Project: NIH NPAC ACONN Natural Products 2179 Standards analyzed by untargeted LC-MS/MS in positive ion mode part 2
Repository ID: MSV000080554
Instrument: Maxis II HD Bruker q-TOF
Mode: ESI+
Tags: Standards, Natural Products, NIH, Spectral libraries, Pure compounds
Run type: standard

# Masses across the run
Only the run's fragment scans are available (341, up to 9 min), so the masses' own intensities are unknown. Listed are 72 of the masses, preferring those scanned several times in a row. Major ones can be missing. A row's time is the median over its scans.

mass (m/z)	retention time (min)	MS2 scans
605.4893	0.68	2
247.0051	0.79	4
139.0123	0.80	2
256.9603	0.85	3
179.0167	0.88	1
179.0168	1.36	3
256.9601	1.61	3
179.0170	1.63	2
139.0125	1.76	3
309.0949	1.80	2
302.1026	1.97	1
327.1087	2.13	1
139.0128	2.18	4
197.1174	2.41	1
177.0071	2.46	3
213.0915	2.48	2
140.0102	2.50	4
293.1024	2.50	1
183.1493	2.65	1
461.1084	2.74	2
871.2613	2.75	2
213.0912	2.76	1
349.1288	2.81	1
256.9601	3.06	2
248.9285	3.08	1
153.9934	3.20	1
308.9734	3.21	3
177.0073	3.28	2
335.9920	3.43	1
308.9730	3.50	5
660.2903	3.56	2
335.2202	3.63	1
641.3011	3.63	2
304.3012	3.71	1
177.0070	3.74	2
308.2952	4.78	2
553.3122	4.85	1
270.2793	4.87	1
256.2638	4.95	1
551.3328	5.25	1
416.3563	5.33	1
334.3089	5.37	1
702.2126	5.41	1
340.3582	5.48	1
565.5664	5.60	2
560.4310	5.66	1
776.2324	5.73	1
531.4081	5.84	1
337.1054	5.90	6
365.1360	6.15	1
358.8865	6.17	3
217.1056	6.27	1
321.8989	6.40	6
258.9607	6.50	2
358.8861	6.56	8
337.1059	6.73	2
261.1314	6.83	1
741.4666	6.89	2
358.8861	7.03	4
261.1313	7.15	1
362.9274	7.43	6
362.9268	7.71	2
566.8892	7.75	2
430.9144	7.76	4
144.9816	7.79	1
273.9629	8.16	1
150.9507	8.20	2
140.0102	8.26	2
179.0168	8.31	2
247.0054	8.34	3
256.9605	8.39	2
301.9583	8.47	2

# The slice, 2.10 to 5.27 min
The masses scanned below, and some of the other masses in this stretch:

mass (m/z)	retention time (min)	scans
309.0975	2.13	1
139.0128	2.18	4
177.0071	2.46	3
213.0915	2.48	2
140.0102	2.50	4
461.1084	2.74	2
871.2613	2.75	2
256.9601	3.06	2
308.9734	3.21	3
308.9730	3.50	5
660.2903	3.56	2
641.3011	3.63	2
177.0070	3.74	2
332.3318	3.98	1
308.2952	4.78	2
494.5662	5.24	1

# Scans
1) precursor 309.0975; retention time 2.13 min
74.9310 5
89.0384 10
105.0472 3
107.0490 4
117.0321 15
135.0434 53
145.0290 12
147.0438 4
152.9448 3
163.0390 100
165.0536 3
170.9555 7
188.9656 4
Ion formula C15H17O7+; adduct and structure open. (p = 1.00) Likely class: Cinnamic acids and derivatives.

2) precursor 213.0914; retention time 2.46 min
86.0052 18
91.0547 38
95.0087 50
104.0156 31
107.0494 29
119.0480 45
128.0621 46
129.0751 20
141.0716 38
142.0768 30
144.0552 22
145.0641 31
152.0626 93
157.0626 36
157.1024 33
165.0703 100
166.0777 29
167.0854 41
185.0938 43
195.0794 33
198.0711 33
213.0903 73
Ion formula C14H13O2+; adduct and structure open. (p = 0.98)

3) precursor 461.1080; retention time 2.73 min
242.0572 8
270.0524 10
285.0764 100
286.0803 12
Ion C22H21O11+, likely [M+H]+ of C22H20O11; structure open. (p = 0.98)

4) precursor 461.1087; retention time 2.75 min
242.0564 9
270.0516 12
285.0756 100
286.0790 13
Ion C22H21O11+, likely [M+H]+ of C22H20O11; structure open. (p = 0.98)

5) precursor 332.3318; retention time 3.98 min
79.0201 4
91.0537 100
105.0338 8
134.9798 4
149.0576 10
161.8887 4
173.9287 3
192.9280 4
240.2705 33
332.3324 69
Ion formula C23H42N+; adduct and structure open. (p = 1.00) Likely class: Benzene and substituted derivatives.

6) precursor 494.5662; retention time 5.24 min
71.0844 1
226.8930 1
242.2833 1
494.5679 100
Ion formula C34H72N+; adduct and structure open. (p = 0.95)

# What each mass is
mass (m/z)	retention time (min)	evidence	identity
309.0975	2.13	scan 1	C15H17O7+
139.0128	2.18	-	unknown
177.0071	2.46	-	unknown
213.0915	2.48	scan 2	C14H13O2+
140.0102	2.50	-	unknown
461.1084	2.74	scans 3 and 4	probably C22H20O11 [M+H]+
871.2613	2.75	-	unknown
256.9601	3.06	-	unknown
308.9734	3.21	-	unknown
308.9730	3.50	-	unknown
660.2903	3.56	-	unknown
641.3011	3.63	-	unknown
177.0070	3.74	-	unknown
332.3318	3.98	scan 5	C23H42N+
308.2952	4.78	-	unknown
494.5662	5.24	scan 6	C34H72N+